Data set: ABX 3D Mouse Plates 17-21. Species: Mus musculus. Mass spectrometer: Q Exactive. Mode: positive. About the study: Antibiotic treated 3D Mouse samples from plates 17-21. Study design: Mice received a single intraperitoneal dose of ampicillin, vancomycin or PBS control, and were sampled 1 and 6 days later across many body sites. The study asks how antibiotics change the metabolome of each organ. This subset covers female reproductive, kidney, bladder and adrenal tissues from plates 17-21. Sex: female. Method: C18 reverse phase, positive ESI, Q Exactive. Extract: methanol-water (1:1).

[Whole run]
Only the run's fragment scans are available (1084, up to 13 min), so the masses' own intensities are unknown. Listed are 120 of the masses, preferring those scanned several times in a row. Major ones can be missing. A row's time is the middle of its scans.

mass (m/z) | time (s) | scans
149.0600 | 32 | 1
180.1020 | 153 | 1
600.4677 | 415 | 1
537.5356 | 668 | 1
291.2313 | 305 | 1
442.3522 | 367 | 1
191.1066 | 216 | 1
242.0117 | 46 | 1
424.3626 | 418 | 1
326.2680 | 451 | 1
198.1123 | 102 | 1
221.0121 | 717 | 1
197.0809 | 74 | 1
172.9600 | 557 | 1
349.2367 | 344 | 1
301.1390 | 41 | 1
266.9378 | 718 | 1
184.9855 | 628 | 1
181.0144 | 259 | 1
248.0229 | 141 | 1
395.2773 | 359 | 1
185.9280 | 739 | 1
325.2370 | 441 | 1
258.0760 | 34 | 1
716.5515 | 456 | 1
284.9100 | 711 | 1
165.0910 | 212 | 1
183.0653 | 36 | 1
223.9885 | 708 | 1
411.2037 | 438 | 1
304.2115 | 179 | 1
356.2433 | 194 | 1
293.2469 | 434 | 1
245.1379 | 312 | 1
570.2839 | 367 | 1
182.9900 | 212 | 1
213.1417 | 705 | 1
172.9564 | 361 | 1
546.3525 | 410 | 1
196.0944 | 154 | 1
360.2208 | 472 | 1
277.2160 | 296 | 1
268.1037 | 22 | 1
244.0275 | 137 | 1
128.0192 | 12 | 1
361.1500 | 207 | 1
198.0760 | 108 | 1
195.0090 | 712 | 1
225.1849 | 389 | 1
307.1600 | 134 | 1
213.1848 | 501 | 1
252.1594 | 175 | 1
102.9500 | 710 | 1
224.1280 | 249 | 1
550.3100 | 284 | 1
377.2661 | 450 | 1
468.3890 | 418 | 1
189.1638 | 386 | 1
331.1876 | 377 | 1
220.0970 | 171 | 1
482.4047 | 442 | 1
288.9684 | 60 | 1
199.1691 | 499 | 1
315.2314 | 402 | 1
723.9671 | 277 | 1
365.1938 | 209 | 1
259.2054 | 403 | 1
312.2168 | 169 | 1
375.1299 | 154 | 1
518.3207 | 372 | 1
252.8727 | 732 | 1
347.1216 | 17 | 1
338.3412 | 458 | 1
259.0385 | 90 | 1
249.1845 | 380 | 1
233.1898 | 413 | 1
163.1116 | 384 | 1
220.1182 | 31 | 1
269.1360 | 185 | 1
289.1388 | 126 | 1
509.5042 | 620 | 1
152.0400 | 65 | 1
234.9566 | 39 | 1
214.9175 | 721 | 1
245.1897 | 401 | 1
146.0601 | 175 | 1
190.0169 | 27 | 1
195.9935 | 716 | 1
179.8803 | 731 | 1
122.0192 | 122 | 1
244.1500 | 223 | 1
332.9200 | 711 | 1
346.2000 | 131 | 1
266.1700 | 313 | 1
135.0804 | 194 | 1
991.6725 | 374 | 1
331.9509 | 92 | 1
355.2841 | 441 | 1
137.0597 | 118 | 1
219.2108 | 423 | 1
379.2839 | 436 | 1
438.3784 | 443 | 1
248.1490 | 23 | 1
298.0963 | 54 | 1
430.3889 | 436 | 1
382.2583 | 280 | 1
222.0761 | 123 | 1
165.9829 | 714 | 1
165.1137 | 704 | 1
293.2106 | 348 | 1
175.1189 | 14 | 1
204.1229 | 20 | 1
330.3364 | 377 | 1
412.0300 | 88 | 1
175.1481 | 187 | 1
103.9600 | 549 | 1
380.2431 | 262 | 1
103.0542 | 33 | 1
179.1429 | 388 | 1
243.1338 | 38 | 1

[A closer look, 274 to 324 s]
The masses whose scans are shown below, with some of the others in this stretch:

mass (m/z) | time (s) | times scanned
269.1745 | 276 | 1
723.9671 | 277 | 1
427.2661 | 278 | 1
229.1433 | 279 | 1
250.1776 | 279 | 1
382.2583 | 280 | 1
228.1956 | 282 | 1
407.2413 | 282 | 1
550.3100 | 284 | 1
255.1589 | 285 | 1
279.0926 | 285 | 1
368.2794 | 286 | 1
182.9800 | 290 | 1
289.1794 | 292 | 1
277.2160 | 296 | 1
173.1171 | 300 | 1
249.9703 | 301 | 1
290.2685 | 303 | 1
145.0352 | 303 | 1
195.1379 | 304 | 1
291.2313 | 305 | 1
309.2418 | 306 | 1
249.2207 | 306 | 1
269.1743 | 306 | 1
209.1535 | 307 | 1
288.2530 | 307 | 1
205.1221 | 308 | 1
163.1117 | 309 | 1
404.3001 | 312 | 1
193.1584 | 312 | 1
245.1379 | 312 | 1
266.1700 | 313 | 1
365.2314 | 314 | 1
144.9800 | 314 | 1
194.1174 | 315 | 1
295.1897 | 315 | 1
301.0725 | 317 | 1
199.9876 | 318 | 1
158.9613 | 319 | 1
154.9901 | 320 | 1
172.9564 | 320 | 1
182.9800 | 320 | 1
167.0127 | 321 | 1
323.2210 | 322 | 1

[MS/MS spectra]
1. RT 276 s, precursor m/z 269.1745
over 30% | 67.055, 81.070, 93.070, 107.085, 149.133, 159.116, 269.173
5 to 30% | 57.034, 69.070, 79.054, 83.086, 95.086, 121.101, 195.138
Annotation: Peaks explained: 149.133 C11H17+, 93.070 C7H9+, 81.070 C6H9+, 67.055 C5H7+. Ion formula C15H25O4+; adduct and structure open. Estimated probability 1.00.

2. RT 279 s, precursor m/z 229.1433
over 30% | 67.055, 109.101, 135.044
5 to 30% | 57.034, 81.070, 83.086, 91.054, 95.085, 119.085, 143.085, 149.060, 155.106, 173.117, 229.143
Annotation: Assigned ions: 109.101 C8H13+, 67.055 C5H7+. Ion C12H21O4+, likely [M+H]+ of C12H20O4; structure open. Estimated probability 0.92.

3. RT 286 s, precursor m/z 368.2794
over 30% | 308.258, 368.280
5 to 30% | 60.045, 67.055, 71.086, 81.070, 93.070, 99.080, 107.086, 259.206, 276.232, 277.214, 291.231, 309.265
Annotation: Ion formula C21H38NO4+; adduct and structure open. Estimated probability 1.00.

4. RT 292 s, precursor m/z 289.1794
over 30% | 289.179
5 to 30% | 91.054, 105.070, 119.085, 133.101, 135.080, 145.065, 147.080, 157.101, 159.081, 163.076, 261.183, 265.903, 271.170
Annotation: Ion formula C18H25O3+; adduct and structure open. Estimated probability 1.00.

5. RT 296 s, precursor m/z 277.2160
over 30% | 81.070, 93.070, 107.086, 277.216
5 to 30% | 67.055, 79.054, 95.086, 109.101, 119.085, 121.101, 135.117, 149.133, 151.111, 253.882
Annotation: Fragments: 135.117 C10H15+, 121.101 C9H13+, 107.086 C8H11+, 93.070 C7H9+, 81.070 C6H9+, 67.055 C5H7+. Ion formula C18H29O2+; adduct and structure open. Estimated probability 1.00. Class: Fatty Acyls.

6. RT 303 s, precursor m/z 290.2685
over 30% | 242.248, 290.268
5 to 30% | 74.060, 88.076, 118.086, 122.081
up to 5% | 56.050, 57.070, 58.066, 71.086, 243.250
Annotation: Peaks explained: 242.248 C15H32NO+, 88.076 C4H10NO+, 74.060 C3H8NO+. Ion formula C16H36NO3+; adduct and structure open. Estimated probability 0.99. Class: Organonitrogen compounds.

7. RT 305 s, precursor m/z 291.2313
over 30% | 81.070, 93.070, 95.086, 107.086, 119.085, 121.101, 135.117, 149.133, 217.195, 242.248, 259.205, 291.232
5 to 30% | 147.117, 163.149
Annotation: Ion formula C19H31O2+; adduct and structure open. Estimated probability 1.00.

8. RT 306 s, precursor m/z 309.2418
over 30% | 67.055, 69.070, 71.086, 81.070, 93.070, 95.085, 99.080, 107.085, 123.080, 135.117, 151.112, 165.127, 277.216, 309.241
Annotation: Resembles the [M+H]+ spectrum of FA 18:3;O (m/z 295.2268); the precursor differs by +CH2. So [M+H]+ of C19H32O3. Most simply one more CH2 (methylated form or homolog), position undetermined. The scaffold is a hypothesis.

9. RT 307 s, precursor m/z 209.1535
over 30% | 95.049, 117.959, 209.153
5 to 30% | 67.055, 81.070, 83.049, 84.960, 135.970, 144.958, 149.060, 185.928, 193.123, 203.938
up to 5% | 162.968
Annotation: Ion formula C13H21O2+; adduct and structure open. A better scan would help confirm this.

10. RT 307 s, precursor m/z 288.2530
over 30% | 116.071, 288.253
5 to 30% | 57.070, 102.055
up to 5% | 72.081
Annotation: Assigned ions: 116.071 C5H10NO2+, 102.055 C4H8NO2+, 57.070 C4H9+. Tentatively 2-(dodecylamino)-3-hydroxybutanoic acid, CCCCCCCCCCCCNC(C(=O)O)C(C)O or a related isomer (C16H33NO3, [M+H]+). Estimated probability 0.57.

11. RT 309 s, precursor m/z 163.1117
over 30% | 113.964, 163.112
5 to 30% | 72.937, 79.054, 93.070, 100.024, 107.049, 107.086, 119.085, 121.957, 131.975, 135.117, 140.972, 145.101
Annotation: Ion formula C11H15O+; adduct and structure open.

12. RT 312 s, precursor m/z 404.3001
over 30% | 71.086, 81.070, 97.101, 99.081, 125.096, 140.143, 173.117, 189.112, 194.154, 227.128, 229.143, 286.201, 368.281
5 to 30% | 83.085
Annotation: Ion formula probably C21H42NO6+. Estimated probability 0.75.

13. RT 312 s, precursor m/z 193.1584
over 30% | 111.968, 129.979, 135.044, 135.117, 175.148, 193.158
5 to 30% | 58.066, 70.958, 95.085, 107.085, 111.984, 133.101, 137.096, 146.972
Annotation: Ion C13H21O+, likely [M+H]+ of C13H20O; structure open.

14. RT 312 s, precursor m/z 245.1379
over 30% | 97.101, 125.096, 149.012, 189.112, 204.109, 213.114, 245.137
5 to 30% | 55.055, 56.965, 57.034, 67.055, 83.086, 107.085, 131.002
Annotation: Ion formula C12H21O5+; adduct and structure open. Estimated probability 0.99.

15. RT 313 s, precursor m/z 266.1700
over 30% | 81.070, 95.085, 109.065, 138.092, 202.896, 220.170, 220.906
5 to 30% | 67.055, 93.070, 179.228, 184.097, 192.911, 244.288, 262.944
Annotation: Small ions: 95.085 C7H11+, 93.070 C7H9+, 81.070 C6H9+, 67.055 C5H7+.

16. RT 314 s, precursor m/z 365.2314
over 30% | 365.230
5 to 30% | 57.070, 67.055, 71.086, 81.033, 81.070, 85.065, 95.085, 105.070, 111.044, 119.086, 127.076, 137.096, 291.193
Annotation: Ion formula probably C21H33O5+. Estimated probability 0.72.

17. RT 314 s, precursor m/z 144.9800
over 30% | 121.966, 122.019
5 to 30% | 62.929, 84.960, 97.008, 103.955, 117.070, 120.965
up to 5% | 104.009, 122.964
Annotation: Likely inorganic or metal-containing ion. Estimated probability 0.80.

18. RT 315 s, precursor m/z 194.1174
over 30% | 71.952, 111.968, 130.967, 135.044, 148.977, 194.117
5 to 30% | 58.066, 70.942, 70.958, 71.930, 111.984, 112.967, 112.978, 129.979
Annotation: Assigned product ions: 135.044 C8H7O2+, 58.066 C3H8N+. Ion formula C11H16NO2+; adduct and structure open. Much of the strong signal is not assigned to this ion.

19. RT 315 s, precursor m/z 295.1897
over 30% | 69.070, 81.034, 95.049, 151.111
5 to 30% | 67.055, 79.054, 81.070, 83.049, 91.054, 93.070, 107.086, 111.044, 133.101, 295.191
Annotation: Assigned ions: 151.111 C10H15O+, 81.034 C5H5O+. Ion formula C17H27O4+; adduct and structure open. Estimated probability 0.99.

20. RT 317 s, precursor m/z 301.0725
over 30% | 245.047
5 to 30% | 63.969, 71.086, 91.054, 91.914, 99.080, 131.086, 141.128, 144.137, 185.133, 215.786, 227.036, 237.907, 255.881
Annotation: Small ions: 131.086 C10H11+, 99.080 C6H11O+, 91.054 C7H7+, 71.086 C5H11+.

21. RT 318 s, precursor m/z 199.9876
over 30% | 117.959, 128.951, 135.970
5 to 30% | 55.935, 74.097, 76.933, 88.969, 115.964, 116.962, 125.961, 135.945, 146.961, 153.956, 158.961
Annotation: Likely inorganic or metal-containing ion. Estimated probability 0.80.

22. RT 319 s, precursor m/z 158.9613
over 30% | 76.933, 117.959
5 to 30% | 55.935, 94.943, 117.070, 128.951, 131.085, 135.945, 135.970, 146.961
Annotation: Likely inorganic or metal-containing ion. Estimated probability 0.80.

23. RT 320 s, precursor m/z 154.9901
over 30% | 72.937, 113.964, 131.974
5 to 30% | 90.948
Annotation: Likely inorganic or metal-containing ion. Estimated probability 0.80.

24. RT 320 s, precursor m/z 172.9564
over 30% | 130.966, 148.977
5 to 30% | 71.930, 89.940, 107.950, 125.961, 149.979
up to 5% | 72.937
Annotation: Likely inorganic or metal-containing ion. Estimated probability 0.80.

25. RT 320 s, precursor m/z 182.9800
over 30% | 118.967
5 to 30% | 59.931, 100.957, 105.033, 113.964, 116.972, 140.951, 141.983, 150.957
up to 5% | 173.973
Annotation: Likely inorganic or metal-containing ion. Estimated probability 0.80.

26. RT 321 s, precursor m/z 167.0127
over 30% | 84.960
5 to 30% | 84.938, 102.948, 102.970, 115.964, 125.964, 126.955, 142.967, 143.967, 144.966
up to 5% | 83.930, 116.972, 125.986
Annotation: Likely inorganic or metal-containing ion. Estimated probability 0.80.

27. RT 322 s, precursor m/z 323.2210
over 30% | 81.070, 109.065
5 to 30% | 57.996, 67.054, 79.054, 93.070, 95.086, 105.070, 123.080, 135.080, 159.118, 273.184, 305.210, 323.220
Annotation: Fragments: 109.065 C7H9O+, 81.070 C6H9+. Ion formula C19H31O4+; adduct and structure open. Estimated probability 0.99.

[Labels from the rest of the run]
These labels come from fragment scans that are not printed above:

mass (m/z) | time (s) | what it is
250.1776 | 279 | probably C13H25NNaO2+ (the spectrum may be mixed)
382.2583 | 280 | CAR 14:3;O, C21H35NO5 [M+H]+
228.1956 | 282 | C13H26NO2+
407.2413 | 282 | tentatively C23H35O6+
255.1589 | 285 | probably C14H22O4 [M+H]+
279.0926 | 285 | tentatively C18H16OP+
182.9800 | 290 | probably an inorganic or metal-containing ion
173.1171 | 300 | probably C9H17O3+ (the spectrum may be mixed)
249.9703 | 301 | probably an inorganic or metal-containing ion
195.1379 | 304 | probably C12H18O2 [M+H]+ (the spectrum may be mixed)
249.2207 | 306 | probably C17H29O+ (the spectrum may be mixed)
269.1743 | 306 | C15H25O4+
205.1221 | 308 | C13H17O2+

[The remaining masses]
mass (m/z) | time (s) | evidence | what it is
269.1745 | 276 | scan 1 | C15H25O4+
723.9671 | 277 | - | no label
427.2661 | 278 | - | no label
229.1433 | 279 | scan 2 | probably C12H20O4 [M+H]+
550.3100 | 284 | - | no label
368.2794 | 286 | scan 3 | C21H38NO4+
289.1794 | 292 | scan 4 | C18H25O3+
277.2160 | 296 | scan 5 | C18H29O2+
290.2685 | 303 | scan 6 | C16H36NO3+
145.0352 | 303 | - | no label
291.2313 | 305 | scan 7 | C19H31O2+
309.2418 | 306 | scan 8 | probably C19H32O3 [M+H]+
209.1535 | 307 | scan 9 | probably C13H21O2+
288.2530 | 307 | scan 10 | tentatively 2-(dodecylamino)-3-hydroxybutanoic acid or an isomer, C16H33NO3 [M+H]+
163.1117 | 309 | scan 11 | probably C11H15O+
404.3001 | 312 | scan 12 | tentatively C21H42NO6+
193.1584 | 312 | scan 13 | probably C13H20O [M+H]+
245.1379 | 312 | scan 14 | C12H21O5+
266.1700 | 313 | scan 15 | no label
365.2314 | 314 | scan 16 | tentatively C21H33O5+
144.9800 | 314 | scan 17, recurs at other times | probably an inorganic or metal-containing ion (perhaps background, or a peak's tail)
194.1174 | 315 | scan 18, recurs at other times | probably C11H16NO2+ (the spectrum may be mixed) (perhaps background, or a peak's tail)
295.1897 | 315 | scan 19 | C17H27O4+
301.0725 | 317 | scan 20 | no label
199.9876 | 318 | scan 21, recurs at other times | probably an inorganic or metal-containing ion (perhaps background, or a peak's tail)
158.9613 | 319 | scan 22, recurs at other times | probably an inorganic or metal-containing ion (perhaps background, or a peak's tail)
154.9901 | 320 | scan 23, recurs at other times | probably an inorganic or metal-containing ion (perhaps background, or a peak's tail)
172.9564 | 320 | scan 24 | probably an inorganic or metal-containing ion
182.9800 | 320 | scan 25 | probably an inorganic or metal-containing ion
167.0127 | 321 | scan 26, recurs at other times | probably an inorganic or metal-containing ion (perhaps background, or a peak's tail)
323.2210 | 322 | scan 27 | C19H31O4+